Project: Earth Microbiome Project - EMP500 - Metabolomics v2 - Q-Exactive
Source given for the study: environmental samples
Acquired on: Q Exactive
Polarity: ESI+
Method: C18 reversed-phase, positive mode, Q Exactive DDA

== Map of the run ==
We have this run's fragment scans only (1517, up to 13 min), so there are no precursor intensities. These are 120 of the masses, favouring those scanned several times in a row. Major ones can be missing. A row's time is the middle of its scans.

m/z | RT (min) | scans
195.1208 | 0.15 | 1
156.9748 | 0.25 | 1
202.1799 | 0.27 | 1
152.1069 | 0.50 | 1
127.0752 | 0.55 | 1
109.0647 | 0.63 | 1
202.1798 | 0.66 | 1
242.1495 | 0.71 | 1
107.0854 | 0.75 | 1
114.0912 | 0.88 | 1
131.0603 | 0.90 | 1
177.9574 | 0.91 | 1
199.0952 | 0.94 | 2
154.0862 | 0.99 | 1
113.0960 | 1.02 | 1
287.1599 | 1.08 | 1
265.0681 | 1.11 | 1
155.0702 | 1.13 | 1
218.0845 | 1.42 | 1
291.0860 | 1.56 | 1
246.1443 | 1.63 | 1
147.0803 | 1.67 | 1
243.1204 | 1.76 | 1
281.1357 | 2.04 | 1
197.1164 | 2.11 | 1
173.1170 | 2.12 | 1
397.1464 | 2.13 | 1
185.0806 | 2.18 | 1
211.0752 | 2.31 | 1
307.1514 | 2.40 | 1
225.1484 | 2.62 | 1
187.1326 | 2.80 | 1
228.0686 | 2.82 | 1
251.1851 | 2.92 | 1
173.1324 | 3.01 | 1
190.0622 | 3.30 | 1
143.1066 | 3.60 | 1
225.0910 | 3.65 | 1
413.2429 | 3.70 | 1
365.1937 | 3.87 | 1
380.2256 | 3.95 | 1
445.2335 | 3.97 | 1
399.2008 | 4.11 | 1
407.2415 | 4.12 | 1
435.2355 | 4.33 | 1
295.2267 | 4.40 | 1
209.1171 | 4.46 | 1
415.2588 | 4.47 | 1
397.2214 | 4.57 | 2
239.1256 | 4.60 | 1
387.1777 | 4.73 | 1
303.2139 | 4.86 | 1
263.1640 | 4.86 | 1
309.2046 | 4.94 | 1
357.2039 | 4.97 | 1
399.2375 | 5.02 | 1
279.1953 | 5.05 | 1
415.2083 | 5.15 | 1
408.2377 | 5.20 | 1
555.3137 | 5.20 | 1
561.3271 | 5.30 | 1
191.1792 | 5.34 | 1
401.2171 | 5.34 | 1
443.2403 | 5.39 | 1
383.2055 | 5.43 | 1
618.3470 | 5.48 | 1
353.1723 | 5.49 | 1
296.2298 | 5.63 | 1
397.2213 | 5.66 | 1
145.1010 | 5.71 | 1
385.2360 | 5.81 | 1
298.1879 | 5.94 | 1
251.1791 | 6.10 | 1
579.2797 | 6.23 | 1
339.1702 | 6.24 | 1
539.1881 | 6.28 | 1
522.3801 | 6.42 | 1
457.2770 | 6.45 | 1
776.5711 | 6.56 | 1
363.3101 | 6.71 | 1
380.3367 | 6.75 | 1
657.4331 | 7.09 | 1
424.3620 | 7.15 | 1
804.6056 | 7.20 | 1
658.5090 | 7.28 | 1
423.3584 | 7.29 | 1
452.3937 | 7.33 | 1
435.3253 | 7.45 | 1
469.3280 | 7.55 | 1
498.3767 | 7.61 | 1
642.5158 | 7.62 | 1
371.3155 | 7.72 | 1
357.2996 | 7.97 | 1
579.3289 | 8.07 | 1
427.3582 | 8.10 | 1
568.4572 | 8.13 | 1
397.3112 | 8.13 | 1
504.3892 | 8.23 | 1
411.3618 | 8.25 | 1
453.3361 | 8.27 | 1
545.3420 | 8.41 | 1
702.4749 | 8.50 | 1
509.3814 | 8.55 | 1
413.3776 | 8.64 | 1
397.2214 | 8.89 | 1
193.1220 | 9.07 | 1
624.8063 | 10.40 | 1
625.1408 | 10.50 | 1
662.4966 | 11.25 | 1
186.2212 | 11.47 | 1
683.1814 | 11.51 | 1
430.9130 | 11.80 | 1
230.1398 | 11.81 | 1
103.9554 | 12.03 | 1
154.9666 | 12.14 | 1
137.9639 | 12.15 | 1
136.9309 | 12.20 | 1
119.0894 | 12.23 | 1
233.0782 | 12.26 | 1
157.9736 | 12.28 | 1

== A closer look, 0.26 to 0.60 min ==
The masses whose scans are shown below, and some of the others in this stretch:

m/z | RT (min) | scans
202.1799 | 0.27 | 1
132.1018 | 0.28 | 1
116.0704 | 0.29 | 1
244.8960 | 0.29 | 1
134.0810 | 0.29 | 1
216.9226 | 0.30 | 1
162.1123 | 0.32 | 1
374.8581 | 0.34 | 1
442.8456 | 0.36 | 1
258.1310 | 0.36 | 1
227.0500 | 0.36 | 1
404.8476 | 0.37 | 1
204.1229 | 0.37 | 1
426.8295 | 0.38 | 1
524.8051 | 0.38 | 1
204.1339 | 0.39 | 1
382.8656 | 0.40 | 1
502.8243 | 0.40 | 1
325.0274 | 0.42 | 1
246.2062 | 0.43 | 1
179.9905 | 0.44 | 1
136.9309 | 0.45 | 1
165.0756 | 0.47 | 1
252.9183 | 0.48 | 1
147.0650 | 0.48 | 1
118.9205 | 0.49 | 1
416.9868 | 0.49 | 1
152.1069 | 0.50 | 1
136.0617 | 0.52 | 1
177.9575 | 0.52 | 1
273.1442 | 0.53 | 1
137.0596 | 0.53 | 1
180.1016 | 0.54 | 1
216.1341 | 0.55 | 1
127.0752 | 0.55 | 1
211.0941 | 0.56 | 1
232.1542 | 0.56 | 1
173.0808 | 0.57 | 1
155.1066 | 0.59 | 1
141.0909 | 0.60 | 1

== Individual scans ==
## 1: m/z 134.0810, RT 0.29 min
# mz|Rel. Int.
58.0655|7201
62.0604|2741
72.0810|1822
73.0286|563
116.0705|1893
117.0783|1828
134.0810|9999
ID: The ion is C5H12NO3+. Confidence 1.00.
Peak assignments: m/z 134.0810 C5H12NO3+ precursor; m/z 116.0705 C5H10NO2+ loss of H2O; m/z 73.0286 C3H5O2+ loss of C2H7NO; m/z 72.0810 C4H10N+ loss of CH2O3; m/z 62.0604 C2H8NO+ loss of C3H4O2; m/z 58.0655 C3H8N+ loss of C2H4O3

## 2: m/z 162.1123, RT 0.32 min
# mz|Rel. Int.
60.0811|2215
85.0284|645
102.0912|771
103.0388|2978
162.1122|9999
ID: The ion is C7H16NO3+. Confidence 1.00.
Peak assignments: m/z 162.1122 C7H16NO3+ precursor; m/z 103.0388 C4H7O3+ loss of C3H9N; m/z 102.0912 C5H12NO+ loss of C2H4O2; m/z 85.0284 C4H5O2+; m/z 60.0811 C3H10N+ loss of C4H6O3

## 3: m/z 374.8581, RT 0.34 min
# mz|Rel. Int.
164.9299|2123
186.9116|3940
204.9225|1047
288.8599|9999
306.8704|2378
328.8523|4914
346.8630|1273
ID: Reads as inorganic or metal-containing ion. Confidence 0.80.

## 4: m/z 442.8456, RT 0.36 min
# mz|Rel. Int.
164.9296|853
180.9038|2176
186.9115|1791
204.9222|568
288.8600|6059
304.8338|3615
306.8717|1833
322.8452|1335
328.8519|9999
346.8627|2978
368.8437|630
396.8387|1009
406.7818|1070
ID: Reads as inorganic or metal-containing ion. Confidence 0.80.

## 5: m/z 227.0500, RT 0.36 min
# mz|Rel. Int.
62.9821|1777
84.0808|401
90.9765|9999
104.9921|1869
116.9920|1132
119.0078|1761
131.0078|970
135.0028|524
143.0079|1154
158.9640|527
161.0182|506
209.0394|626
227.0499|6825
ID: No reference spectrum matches. Tentative formulas, best first: C7H16O4PS+ 0.52. The first would be C7H15O4PS as [M+H]+.

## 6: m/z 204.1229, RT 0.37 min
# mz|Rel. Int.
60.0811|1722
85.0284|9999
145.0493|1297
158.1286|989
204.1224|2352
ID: The ion is C9H18NO4+. Confidence 1.00. Likely class: Carboxylic acids and derivatives.
Peak assignments: m/z 204.1224 C9H18NO4+ precursor; m/z 145.0493 C6H9O4+ loss of C3H9N; m/z 85.0284 C4H5O2+ loss of C5H13NO2; m/z 60.0811 C3H10N+ loss of C6H8O4

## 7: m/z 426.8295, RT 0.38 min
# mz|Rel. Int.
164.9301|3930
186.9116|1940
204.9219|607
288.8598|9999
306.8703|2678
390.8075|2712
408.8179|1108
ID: Reads as inorganic or metal-containing ion. Confidence 0.80.

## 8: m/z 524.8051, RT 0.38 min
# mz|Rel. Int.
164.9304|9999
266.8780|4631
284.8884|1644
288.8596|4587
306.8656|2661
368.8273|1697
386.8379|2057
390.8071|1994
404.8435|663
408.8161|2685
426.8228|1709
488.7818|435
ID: Reads as inorganic or metal-containing ion. Confidence 0.80.

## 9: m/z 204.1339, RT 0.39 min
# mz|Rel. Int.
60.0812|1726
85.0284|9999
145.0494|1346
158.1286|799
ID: Ion formula probably C8H18N3O3+. Confidence 0.58.
Peak assignments: m/z 158.1286 C7H16N3O+ loss of CH2O2; m/z 85.0284 C4H5O2+ loss of C4H13N3O; m/z 60.0812 C3H10N+ loss of C5H8N2O3

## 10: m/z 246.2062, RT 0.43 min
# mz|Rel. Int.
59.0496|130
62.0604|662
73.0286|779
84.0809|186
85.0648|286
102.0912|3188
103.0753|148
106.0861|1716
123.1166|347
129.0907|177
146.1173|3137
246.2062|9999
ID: The ion is C13H28NO3+. Confidence 1.00.
Peak assignments: m/z 246.2062 C13H28NO3+ precursor; m/z 146.1173 C7H16NO2+ loss of C6H12O; m/z 129.0907 C7H13O2+ loss of C6H15NO; m/z 123.1166 C9H15+; m/z 106.0861 C4H12NO2+ loss of C9H16O; m/z 103.0753 C5H11O2+ loss of C8H17NO; m/z 102.0912 C5H12NO+ loss of C8H16O2; m/z 85.0648 C5H9O+ loss of C8H19NO2; m/z 84.0809 C5H10N+ loss of C8H18O3; m/z 73.0286 C3H5O2+ loss of C10H23NO; m/z 62.0604 C2H8NO+ loss of C11H20O2; m/z 59.0496 C3H7O+ loss of C10H21NO2

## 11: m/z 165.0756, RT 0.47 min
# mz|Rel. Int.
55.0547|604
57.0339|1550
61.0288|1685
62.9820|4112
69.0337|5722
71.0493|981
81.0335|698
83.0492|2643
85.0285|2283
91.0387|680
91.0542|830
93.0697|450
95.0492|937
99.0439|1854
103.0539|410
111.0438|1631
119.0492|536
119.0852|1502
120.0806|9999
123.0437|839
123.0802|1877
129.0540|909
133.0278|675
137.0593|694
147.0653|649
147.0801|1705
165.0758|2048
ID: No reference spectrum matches. No formula scored well. Precursor loses 3 H2O to 111.0438. By mass alone: 147.0653 C6H11O4+, 99.0439 C5H7O2+, 91.0387 C3H7O3+, 71.0493 C4H7O+.

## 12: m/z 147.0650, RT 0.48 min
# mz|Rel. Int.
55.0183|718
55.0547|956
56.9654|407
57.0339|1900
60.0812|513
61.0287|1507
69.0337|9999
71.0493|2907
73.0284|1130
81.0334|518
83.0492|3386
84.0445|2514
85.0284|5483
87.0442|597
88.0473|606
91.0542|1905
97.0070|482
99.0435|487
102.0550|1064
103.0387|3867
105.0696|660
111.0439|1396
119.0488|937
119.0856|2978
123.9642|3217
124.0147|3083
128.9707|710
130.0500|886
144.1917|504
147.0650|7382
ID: The ion is C6H11O4+. Confidence 1.00.
Peak assignments: m/z 147.0650 C6H11O4+ precursor; m/z 111.0439 C6H7O2+ loss of 2 H2O; m/z 103.0387 C4H7O3+ loss of C2H4O; m/z 99.0435 C5H7O2+ loss of CH4O2; m/z 87.0442 C4H7O2+ loss of C2H4O2; m/z 85.0284 C4H5O2+ loss of C2H6O2; m/z 83.0492 C5H7O+ loss of CH2O2 + H2O; m/z 81.0334 C5H5O+; m/z 73.0284 C3H5O2+ loss of C3H6O2; m/z 71.0493 C4H7O+ loss of C2H4O3; m/z 69.0337 C4H5O+ loss of C2H6O3; m/z 61.0287 C2H5O2+ loss of C4H6O2; m/z 57.0339 C3H5O+ loss of C3H6O3; m/z 55.0547 C4H7+ loss of C2H4O4; m/z 55.0183 C3H3O+ loss of C3H8O3

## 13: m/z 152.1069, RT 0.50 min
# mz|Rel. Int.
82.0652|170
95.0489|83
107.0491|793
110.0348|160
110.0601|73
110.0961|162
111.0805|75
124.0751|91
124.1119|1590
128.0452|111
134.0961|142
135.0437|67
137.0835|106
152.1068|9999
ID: The ion is C9H14NO+. Confidence 0.99.
Peak assignments: m/z 152.1068 C9H14NO+ precursor; m/z 134.0961 C9H12N+ loss of H2O; m/z 124.1119 C8H14N+ loss of CO; m/z 124.0751 C7H10NO+ loss of C2H4; m/z 111.0805 C7H11O+ loss of C2H3N; m/z 110.0961 C7H12N+ loss of C2H2O; m/z 110.0601 C6H8NO+ loss of C3H6; m/z 107.0491 C7H7O+ loss of C2H7N; m/z 95.0489 C6H7O+ loss of C3H7N; m/z 82.0652 C5H8N+ loss of C4H6O

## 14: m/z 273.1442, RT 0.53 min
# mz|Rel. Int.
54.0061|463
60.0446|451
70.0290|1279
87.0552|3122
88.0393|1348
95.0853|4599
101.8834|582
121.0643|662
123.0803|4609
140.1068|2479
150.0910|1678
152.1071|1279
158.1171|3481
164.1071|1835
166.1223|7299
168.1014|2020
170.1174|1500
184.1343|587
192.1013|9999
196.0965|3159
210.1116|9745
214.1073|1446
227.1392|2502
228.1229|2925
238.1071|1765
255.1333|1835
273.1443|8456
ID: C12H21N2O5+; most likely C12H20N2O5 as [M+H]+. No structure assigned. Confidence 0.97. Likely class: Carboxylic acids and derivatives.
Peak assignments: m/z 273.1443 C12H21N2O5+ precursor; m/z 255.1333 C12H19N2O4+ loss of H2O; m/z 238.1071 C12H16NO4+ loss of H2O + NH3; m/z 228.1229 C11H18NO4+ loss of CH3NO; m/z 227.1392 C11H19N2O3+ loss of CH2O2; m/z 214.1073 C10H16NO4+ loss of C2H5NO; m/z 210.1116 C11H16NO3+ loss of CH5NO2; m/z 196.0965 C10H14NO3+ loss of C2H7NO2; m/z 192.1013 C11H14NO2+; m/z 170.1174 C9H16NO2+ loss of C3H5NO3; m/z 168.1014 C9H14NO2+ loss of C3H7NO3; m/z 166.1223 C10H16NO+ loss of C2H5NO4; m/z 164.1071 C10H14NO+ loss of C2H7NO4; m/z 158.1171 C8H16NO2+ loss of C4H5NO3; m/z 152.1071 C9H14NO+ loss of C3H7NO4; m/z 150.0910 C9H12NO+ loss of C3H9NO4; m/z 140.1068 C8H14NO+ loss of C4H7NO4; m/z 123.0803 C8H11O+ loss of C4H10N2O4; m/z 121.0643 C8H9O+ loss of C4H12N2O4; m/z 95.0853 C7H11+ loss of C5H10N2O5; m/z 88.0393 C3H6NO2+ loss of C9H15NO3; m/z 87.0552 C3H7N2O+ loss of C9H14O4; m/z 70.0290 C3H4NO+; m/z 60.0446 C2H6NO+

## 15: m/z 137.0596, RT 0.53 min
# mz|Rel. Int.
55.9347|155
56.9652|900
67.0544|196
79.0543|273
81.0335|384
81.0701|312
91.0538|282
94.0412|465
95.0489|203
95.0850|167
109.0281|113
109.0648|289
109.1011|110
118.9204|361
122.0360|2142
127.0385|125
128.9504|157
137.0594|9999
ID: The ion is C8H9O2+. Confidence 1.00.
Peak assignments: m/z 137.0594 C8H9O2+ precursor; m/z 122.0360 C7H6O2+•; m/z 109.0648 C7H9O+ loss of CO; m/z 109.0281 C6H5O2+ loss of C2H4; m/z 95.0489 C6H7O+ loss of C2H2O; m/z 94.0412 C6H6O+•; m/z 91.0538 C7H7+ loss of CH2O2; m/z 81.0701 C6H9+ loss of C2O2; m/z 81.0335 C5H5O+ loss of C3H4O; m/z 79.0543 C6H7+ loss of C2H2O2; m/z 67.0544 C5H7+ loss of C3H2O2

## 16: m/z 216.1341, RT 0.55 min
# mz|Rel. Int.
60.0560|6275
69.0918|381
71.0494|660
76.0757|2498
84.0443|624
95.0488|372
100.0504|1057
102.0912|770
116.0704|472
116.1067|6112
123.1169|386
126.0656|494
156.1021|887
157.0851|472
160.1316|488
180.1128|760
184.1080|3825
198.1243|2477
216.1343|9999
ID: The ion is C9H18N3O3+. Confidence 0.95.
Peak assignments: m/z 216.1343 C9H18N3O3+ precursor; m/z 198.1243 C9H16N3O2+ loss of H2O; m/z 184.1080 C8H14N3O2+ loss of CH4O; m/z 180.1128 C9H14N3O+ loss of 2 H2O; m/z 157.0851 C8H13O3+ loss of CH5N3; m/z 156.1021 C8H14NO2+ loss of CH4N2O; m/z 126.0656 C5H8N3O+ loss of C4H10O2; m/z 116.1067 C6H14NO+ loss of C3H4N2O2; m/z 116.0704 C5H10NO2+ loss of C4H8N2O; m/z 102.0912 C5H12NO+ loss of C4H6N2O2; m/z 100.0504 C3H6N3O+ loss of C6H12O2; m/z 95.0488 C6H7O+ loss of C3H11N3O2; m/z 84.0443 C4H6NO+ loss of C5H12N2O2; m/z 76.0757 C3H10NO+ loss of C6H8N2O2; m/z 71.0494 C4H7O+ loss of C5H11N3O2

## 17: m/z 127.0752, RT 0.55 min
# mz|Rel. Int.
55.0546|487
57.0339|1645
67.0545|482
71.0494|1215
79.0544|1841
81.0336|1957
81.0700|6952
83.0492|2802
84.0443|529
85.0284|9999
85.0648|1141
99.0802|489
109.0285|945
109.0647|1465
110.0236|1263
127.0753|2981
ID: C7H11O2+; most likely C7H10O2 as [M+H]+. No structure assigned. Confidence 0.78.
Peak assignments: m/z 127.0753 C7H11O2+ precursor; m/z 109.0647 C7H9O+ loss of H2O; m/z 99.0802 C6H11O+ loss of CO; m/z 85.0648 C5H9O+ loss of C2H2O; m/z 85.0284 C4H5O2+ loss of C3H6; m/z 83.0492 C5H7O+ loss of C2H4O; m/z 81.0700 C6H9+ loss of CH2O2; m/z 81.0336 C5H5O+ loss of C2H6O; m/z 79.0544 C6H7+ loss of CH4O2; m/z 71.0494 C4H7O+ loss of C3H4O; m/z 67.0545 C5H7+ loss of C2H4O2; m/z 57.0339 C3H5O+ loss of C4H6O; m/z 55.0546 C4H7+ loss of C3H4O2
Ranked candidates for C7H10O2 [M+H]+: 2-oxohept-3-enal, CCCC=CC(=O)C=O, p=0.08; 5-propylfuran-3-one, CCCC1=CC(=O)CO1, p=0.06; 2-propylbut-2-enedial, CCCC(C=O)=CC=O, p=0.04; 4-oxohept-2-enal, CCCC(=O)C=CC=O, p=0.04; none of these, p=0.78

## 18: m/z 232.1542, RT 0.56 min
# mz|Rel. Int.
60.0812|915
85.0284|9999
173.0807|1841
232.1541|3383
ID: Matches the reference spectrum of CAR 4:0: C11H22NO4, ion [M]+. The spectrum gives chain length, not branching or attachment site.
Peak assignments: m/z 232.1541 C11H22NO4+ precursor; m/z 173.0807 C8H13O4+ loss of C3H9N; m/z 85.0284 C4H5O2+ loss of C7H17NO2; m/z 60.0812 C3H10N+ loss of C8H12O4

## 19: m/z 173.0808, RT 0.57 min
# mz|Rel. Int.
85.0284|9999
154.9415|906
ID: Ion formula probably C8H13O4+. Possibly formed in the source. Confidence 0.81.
Peak assignments: m/z 85.0284 C4H5O2+ loss of C4H8O2

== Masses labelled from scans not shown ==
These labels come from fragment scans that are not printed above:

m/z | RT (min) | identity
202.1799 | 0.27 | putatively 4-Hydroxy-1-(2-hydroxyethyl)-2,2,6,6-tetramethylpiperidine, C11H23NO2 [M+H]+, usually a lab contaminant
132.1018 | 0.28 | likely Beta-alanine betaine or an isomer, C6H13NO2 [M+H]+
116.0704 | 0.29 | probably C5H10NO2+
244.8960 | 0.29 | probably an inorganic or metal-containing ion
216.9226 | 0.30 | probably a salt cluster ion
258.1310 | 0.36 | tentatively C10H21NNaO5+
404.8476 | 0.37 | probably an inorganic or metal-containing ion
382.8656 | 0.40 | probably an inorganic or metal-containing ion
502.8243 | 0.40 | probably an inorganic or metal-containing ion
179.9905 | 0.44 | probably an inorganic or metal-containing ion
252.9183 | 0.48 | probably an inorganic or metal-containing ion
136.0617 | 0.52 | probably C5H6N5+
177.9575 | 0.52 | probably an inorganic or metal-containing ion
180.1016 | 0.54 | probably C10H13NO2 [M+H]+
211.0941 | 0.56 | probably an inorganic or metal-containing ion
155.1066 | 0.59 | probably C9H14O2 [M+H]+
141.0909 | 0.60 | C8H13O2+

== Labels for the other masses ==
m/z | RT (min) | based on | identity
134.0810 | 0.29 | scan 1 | C5H12NO3+
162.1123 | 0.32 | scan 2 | C7H16NO3+
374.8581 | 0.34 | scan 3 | probably an inorganic or metal-containing ion
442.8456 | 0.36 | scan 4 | probably an inorganic or metal-containing ion
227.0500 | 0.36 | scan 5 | unknown
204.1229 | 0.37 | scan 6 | C9H18NO4+
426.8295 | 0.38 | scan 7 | probably an inorganic or metal-containing ion
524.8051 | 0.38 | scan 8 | probably an inorganic or metal-containing ion
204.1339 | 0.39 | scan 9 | tentatively C8H18N3O3+
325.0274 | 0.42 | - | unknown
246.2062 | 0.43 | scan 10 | C13H28NO3+
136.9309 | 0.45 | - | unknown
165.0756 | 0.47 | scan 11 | unknown
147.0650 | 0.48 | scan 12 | C6H11O4+
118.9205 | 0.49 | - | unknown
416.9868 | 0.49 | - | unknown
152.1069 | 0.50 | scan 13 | C9H14NO+
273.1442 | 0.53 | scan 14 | probably C12H20N2O5 [M+H]+
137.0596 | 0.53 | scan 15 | C8H9O2+
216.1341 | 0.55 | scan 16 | C9H18N3O3+
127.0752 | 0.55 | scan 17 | probably C7H10O2 [M+H]+
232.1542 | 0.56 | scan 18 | putatively CAR 4:0, C11H22NO4 [M]+
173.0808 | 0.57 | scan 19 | tentatively C8H13O4+